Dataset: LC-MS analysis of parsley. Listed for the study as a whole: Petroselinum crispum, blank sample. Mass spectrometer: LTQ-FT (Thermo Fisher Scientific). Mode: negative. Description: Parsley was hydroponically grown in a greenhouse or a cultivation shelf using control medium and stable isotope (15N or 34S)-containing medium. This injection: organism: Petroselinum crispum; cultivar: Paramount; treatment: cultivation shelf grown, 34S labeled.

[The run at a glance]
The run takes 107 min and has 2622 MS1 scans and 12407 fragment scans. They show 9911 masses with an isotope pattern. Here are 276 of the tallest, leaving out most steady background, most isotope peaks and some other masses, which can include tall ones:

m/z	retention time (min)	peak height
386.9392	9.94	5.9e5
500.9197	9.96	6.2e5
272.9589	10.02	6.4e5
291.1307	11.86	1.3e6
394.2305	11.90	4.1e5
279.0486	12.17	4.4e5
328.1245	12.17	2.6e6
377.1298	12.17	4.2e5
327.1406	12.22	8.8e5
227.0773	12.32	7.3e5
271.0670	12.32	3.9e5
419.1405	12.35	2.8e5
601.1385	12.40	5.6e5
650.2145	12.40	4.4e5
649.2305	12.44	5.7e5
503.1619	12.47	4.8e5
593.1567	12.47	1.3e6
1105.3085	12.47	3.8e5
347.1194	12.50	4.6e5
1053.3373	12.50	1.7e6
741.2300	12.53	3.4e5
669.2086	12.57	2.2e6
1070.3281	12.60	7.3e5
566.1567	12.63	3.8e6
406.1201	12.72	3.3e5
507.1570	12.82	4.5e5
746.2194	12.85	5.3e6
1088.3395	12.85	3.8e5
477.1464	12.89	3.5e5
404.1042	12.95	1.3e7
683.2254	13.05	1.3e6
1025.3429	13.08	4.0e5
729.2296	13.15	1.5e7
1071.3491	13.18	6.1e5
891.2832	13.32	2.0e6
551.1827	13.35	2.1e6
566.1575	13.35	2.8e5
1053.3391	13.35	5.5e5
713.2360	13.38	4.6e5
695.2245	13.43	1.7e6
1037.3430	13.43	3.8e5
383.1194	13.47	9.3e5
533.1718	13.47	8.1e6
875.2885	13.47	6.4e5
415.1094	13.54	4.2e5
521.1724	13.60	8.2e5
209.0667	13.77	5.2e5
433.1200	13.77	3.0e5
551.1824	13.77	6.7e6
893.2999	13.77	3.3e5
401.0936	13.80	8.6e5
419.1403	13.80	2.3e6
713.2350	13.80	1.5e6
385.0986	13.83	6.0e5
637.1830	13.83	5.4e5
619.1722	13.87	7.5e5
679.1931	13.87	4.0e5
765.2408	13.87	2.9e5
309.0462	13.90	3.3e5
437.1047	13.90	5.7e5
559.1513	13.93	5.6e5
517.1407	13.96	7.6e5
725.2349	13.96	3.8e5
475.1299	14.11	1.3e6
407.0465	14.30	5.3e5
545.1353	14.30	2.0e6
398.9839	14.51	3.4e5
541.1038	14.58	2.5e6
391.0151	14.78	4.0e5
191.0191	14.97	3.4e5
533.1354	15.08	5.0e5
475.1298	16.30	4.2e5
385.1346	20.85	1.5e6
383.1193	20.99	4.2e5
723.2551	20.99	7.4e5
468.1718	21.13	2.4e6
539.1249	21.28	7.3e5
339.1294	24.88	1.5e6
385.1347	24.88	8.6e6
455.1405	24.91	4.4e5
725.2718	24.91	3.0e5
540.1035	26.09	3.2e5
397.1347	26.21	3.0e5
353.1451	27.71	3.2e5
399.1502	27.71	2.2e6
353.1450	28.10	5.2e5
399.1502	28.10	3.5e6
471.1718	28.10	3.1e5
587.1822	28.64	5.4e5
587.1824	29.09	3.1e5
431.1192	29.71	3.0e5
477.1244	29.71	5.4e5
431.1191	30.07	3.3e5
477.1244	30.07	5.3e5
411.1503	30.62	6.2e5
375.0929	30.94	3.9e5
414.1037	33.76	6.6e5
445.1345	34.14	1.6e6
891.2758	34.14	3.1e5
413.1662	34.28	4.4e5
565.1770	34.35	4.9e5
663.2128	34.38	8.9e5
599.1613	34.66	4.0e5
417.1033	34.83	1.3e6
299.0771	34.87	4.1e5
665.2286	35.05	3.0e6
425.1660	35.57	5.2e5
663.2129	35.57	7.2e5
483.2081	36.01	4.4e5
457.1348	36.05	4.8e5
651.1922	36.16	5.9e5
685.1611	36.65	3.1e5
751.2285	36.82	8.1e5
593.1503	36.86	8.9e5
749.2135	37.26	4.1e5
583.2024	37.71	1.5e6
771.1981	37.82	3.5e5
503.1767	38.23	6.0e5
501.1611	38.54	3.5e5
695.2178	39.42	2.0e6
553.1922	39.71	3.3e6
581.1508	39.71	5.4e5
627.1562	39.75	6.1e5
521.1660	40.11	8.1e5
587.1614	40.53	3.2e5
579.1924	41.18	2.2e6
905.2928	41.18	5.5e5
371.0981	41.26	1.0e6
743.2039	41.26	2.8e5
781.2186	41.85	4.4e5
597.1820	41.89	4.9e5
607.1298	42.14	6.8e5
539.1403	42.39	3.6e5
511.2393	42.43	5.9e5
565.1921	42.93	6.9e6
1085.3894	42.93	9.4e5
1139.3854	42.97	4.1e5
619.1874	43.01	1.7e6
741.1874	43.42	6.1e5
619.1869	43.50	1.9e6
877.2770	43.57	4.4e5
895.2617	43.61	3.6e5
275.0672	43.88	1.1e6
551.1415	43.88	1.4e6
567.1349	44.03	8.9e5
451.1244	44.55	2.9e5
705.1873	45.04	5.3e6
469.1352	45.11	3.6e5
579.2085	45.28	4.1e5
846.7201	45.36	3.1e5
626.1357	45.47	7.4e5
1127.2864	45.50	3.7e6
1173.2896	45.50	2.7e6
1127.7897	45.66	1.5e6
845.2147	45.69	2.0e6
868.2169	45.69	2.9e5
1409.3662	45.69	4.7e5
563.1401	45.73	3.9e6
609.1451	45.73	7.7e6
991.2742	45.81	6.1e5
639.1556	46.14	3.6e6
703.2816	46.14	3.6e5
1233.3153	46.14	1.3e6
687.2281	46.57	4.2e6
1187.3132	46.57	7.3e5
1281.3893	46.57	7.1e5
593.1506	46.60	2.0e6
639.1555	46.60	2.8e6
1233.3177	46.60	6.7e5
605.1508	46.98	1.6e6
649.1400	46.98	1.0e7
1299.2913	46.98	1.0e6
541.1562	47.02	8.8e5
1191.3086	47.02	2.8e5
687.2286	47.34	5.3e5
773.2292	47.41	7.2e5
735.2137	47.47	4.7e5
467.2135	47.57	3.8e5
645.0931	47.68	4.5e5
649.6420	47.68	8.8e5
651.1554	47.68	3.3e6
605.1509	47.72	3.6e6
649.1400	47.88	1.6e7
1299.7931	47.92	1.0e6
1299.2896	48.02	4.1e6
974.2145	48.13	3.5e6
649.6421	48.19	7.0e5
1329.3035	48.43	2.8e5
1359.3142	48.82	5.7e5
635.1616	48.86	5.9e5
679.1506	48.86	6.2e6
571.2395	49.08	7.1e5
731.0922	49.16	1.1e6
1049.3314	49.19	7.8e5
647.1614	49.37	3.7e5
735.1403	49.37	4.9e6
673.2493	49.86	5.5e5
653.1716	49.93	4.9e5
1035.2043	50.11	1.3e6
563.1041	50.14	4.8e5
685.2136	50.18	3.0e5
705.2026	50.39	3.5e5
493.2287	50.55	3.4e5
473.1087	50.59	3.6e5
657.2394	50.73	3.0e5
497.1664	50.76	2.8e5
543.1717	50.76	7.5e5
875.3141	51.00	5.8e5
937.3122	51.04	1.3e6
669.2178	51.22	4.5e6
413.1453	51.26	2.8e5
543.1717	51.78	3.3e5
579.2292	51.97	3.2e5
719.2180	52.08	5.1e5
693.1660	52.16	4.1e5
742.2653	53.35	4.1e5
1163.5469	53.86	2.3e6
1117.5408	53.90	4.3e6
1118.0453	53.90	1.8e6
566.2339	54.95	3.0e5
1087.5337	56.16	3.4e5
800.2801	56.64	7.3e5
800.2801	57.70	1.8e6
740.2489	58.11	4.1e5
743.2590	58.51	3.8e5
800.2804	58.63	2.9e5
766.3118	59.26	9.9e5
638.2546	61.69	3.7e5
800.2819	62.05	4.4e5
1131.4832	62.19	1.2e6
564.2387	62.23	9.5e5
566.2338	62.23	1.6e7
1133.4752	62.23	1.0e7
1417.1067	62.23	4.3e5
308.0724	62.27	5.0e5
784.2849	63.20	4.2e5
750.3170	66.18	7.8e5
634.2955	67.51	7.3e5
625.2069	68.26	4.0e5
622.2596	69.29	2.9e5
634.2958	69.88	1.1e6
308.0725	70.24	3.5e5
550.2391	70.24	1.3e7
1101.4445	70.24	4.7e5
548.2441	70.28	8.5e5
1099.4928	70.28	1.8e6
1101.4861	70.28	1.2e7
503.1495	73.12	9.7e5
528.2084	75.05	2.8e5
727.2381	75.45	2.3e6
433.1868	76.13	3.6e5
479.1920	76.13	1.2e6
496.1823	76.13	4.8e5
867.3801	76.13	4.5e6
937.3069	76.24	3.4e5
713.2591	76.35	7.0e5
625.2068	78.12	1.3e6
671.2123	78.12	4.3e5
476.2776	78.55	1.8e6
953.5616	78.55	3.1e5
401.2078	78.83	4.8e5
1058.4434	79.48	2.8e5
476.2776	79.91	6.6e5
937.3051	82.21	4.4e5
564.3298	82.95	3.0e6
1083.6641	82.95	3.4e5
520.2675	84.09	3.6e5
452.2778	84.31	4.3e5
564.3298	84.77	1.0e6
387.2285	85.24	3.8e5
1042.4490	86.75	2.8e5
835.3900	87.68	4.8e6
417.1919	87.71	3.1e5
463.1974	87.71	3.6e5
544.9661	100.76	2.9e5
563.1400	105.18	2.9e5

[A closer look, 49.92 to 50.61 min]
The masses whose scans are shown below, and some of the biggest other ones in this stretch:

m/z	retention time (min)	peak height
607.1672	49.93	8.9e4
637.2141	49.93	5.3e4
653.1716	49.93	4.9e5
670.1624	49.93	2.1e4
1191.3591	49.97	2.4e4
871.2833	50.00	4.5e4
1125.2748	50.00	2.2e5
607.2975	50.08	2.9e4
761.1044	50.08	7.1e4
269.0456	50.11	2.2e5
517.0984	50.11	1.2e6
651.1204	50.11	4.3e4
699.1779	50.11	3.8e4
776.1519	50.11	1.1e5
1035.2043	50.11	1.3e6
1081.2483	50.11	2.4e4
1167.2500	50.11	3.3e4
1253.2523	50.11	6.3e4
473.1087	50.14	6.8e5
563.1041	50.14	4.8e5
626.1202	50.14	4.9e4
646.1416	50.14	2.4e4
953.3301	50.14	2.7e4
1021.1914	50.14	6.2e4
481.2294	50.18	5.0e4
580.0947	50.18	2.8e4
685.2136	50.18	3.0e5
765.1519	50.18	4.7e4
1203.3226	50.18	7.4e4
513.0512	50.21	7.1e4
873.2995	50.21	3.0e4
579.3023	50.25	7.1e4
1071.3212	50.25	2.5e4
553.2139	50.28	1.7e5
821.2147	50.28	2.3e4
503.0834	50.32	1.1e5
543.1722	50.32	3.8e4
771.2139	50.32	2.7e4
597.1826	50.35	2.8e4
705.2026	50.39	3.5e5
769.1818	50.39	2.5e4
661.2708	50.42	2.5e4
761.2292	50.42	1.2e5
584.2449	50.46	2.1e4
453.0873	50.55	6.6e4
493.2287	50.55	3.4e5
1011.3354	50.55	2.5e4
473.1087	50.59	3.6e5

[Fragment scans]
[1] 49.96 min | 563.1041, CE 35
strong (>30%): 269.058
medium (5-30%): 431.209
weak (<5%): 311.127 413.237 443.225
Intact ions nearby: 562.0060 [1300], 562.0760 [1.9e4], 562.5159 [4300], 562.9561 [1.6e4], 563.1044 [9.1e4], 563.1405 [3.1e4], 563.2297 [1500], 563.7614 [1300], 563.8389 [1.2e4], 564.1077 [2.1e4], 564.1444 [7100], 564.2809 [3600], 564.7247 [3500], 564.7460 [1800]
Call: Candidate ion formulas, none certain: C18H28O18P- 0.10.

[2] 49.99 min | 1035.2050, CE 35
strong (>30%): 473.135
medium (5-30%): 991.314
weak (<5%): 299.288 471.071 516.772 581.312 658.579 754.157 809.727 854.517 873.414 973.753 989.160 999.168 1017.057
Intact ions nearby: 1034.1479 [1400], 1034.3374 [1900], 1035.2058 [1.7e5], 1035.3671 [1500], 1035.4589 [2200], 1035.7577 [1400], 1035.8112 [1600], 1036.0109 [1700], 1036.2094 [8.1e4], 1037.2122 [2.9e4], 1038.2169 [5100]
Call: Tentative composition C48H43O26-.

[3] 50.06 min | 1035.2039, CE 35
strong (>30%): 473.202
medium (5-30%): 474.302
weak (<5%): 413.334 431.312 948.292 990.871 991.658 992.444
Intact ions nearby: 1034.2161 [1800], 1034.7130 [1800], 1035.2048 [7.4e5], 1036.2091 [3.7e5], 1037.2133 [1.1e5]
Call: Tentative composition C48H43O26-.

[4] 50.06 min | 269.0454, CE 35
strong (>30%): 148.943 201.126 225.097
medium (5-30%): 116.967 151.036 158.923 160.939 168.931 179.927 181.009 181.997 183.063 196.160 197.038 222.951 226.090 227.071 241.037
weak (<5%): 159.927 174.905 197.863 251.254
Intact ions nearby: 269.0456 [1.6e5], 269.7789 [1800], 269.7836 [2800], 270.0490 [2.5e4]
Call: Tentative composition C15H9O5-. Much of the strong signal is not assigned to this ion.

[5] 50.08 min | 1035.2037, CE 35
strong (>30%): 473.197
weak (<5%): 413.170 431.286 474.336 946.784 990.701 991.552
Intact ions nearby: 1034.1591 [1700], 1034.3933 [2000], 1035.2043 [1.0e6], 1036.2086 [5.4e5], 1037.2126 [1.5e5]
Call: Tentative composition C48H43O26-. A better scan would help confirm this.
Annotated peaks:
473.197 C29H29O6-

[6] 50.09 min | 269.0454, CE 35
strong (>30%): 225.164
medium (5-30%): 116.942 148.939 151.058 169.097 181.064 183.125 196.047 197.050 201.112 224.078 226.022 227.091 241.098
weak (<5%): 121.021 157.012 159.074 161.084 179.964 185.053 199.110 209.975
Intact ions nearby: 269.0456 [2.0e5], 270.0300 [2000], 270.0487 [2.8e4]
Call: Tentative composition C15H9O5-. Much of the strong signal is not assigned to this ion.

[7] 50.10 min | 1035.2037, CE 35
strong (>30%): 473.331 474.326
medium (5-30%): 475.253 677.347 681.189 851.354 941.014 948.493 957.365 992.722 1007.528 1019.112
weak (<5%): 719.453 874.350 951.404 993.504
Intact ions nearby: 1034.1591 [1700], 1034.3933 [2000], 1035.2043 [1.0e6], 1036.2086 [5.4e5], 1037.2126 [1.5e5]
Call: Tentative composition C48H43O26-. Much of the strong signal is not assigned to this ion.

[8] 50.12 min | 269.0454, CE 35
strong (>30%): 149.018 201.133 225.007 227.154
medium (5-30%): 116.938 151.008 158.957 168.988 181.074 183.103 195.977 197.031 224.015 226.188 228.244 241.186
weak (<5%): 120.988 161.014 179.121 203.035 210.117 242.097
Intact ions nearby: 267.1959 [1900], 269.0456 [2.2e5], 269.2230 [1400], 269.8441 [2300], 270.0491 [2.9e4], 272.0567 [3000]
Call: Tentative composition C15H9O5-. A better scan would help confirm this. Much of the strong signal is not assigned to this ion.

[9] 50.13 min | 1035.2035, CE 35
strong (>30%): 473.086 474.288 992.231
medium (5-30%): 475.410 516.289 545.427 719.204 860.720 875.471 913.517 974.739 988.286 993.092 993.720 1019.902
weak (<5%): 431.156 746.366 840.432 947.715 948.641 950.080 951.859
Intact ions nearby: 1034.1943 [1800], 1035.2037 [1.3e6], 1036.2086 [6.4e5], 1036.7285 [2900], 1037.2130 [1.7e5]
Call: Tentative composition C48H43O26-.

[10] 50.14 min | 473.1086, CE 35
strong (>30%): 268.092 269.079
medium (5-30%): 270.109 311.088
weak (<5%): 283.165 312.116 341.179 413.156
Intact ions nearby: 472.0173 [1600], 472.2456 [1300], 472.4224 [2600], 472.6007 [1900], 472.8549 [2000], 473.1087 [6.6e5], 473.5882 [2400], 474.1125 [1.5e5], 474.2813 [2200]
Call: The ion is C23H21O11-. A better scan would help confirm this. Much of the strong signal is not assigned to this ion.

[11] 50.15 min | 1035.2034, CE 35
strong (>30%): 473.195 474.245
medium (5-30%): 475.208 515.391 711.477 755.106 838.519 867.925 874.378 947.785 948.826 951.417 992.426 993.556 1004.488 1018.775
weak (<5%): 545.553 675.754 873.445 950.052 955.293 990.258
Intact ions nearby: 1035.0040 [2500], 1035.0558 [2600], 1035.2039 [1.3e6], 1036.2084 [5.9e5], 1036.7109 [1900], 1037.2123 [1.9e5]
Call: Tentative composition C48H43O26-.

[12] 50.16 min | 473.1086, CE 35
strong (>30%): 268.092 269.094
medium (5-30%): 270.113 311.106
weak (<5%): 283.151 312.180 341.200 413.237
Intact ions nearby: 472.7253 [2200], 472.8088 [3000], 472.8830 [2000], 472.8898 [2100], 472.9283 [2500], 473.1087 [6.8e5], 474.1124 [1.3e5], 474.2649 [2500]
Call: The ion is C23H21O11-. A better scan would help confirm this. Much of the strong signal is not assigned to this ion.

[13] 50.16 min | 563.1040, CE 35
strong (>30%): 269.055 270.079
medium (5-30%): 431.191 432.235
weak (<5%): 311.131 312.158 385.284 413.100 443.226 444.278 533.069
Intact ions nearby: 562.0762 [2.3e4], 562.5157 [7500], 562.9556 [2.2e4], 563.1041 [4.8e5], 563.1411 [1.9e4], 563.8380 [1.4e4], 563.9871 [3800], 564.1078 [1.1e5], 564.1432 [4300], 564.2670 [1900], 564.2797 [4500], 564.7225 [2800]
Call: Tentative composition C25H23O15-. Another ion of the same compound would help confirm this. Much of the strong signal is not assigned to this ion.

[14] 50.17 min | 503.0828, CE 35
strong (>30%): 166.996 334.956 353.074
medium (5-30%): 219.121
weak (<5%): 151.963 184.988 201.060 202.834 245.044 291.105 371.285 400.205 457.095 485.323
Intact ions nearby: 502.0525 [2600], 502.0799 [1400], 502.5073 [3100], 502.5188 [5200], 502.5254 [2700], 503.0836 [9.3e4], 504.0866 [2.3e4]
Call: Tentative composition C23H19O13-. Another ion of the same compound would help confirm this. Much of the strong signal is not assigned to this ion.

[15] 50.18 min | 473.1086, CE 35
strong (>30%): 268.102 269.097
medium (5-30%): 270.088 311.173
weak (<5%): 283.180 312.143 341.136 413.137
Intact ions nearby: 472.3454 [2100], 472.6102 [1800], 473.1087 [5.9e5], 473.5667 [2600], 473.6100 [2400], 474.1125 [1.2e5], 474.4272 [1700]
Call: Ion C23H21O11-, likely [M-H]- of C23H22O11; structure open. A better scan would help confirm this.
Annotated peaks:
269.097 C20H13O-

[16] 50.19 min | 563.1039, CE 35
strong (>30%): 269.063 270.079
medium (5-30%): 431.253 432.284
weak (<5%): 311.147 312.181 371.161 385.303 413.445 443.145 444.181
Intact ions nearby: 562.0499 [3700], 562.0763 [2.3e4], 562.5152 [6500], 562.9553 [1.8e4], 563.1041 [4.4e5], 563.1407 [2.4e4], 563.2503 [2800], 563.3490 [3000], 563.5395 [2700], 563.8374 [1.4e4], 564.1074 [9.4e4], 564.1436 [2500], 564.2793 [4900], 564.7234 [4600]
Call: Tentative composition C25H23O15-. Another ion of the same compound would help confirm this.

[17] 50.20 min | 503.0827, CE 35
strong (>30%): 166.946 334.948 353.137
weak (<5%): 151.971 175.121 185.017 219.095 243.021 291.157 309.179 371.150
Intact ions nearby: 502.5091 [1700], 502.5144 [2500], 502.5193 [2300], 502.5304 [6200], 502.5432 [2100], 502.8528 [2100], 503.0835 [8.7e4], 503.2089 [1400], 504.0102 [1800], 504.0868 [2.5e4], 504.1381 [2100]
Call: Tentative composition C23H19O13-. Another ion of the same compound would help confirm this. Much of the strong signal is not assigned to this ion.

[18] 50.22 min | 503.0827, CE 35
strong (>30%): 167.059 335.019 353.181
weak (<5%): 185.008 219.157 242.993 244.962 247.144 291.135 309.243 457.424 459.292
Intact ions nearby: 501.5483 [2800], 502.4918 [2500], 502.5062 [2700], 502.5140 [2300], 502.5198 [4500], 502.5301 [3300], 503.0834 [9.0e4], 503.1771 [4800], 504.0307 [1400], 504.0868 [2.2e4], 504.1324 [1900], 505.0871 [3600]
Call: Tentative composition C23H19O13-. Another ion of the same compound would help confirm this. Much of the strong signal is not assigned to this ion.

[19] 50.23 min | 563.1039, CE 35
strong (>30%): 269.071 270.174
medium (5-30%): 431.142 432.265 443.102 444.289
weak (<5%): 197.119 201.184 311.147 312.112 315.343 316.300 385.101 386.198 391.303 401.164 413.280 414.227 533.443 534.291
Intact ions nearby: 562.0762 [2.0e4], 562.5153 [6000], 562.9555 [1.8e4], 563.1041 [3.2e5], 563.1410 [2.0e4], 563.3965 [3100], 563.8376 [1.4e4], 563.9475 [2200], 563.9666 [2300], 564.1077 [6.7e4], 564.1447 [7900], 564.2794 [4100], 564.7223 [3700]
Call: Tentative composition C25H23O15-. A better scan would help confirm this. Much of the strong signal is not assigned to this ion.

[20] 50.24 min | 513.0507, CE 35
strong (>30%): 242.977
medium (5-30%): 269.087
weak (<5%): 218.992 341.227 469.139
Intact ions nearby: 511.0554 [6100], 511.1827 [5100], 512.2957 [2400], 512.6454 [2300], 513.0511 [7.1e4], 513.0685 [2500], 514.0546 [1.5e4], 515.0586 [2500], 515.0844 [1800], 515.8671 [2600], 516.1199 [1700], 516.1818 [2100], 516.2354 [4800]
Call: Candidate ion formulas, none certain: C20H17O16- 0.57. The first would be C20H18O16 as [M-H]-.

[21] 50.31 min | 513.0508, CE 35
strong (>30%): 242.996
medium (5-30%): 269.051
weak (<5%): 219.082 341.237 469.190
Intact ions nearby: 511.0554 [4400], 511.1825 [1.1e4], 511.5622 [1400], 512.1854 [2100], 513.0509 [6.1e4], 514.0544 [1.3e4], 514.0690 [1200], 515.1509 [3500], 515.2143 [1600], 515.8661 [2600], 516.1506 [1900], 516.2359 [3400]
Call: Candidate ion formulas, none certain: C24H17O11S- 0.13.

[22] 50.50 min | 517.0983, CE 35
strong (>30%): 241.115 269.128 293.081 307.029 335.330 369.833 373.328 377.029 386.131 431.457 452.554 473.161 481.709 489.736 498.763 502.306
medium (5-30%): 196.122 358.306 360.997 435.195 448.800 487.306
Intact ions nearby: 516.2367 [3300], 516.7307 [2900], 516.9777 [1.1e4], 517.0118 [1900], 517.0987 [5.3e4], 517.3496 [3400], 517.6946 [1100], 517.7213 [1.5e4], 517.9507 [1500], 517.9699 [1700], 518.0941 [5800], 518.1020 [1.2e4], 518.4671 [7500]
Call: This mass peaks at the same time as that of scan 13, and together they fit one molecule, C24H22O13, as [M+HCOO]- there and [M-H]- here. So this ion is probably C24H21O13-.

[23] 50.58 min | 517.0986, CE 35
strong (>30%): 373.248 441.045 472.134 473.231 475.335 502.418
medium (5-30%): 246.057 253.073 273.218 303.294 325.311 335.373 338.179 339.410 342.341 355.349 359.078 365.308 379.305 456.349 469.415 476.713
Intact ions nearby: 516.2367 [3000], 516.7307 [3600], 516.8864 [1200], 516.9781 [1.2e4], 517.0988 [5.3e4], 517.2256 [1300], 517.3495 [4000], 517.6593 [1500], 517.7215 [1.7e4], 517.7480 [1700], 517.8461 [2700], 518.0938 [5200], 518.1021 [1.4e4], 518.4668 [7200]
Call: This mass peaks at the same time as that of scan 13, and together they fit one molecule, C24H22O13, as [M+HCOO]- there and [M-H]- here. The ion is then C24H21O13-.

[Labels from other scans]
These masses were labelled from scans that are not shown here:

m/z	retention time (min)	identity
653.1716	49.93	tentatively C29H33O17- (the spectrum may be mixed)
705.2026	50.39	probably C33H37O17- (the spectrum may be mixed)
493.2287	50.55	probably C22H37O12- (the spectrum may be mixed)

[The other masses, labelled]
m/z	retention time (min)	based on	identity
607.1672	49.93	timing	probably [M-H]- of the molecule that gives 653.1716 (tentatively C28H32O15)
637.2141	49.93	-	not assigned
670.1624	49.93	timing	probably [M+NO3]- of the molecule that gives 653.1716 (tentatively C28H32O15)
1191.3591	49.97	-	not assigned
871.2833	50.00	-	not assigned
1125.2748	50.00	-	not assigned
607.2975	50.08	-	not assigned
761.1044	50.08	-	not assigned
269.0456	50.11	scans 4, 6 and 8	tentatively C15H9O5- (the spectrum may be mixed)
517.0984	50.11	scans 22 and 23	tentatively C24H21O13- (the spectrum may be mixed), which with 563.1041 and 580.0947 fits [M-H]- of C24H22O13
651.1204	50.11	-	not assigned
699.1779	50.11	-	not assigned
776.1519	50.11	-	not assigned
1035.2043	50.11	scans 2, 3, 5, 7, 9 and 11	tentatively C48H43O26-
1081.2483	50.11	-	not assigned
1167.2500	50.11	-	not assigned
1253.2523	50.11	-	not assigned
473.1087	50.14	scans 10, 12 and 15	probably C23H22O11 [M-H]-
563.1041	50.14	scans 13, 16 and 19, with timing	probably [M+HCOO]- of the molecule that gives 517.0984 (tentatively C24H22O13)
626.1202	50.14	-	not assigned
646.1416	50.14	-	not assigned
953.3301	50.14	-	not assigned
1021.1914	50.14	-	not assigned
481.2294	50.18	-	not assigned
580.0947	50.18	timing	probably [M+NO3]- of the molecule that gives 517.0984 (tentatively C24H22O13)
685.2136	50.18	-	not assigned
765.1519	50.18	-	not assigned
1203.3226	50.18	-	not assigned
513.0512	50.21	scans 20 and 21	not assigned
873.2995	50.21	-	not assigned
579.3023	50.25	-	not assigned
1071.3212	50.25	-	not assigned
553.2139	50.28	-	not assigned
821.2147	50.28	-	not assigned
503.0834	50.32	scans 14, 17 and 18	tentatively C23H19O13- (the spectrum may be mixed)
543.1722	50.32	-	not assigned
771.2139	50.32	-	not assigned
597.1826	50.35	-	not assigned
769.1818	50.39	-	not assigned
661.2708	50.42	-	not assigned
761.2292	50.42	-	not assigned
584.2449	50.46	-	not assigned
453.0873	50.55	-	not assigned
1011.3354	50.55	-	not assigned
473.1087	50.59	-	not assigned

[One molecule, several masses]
- At 49.93 min, 3 masses probably come from one molecule, C28H32O15: 653.1716 [M+HCOO]-, 607.1672 [M-H]- and 670.1624 [M+NO3]-.
- At 50.11 min, 3 masses probably come from one molecule, C24H22O13: 517.0984 [M-H]-, 563.1041 [M+HCOO]- and 580.0947 [M+NO3]-.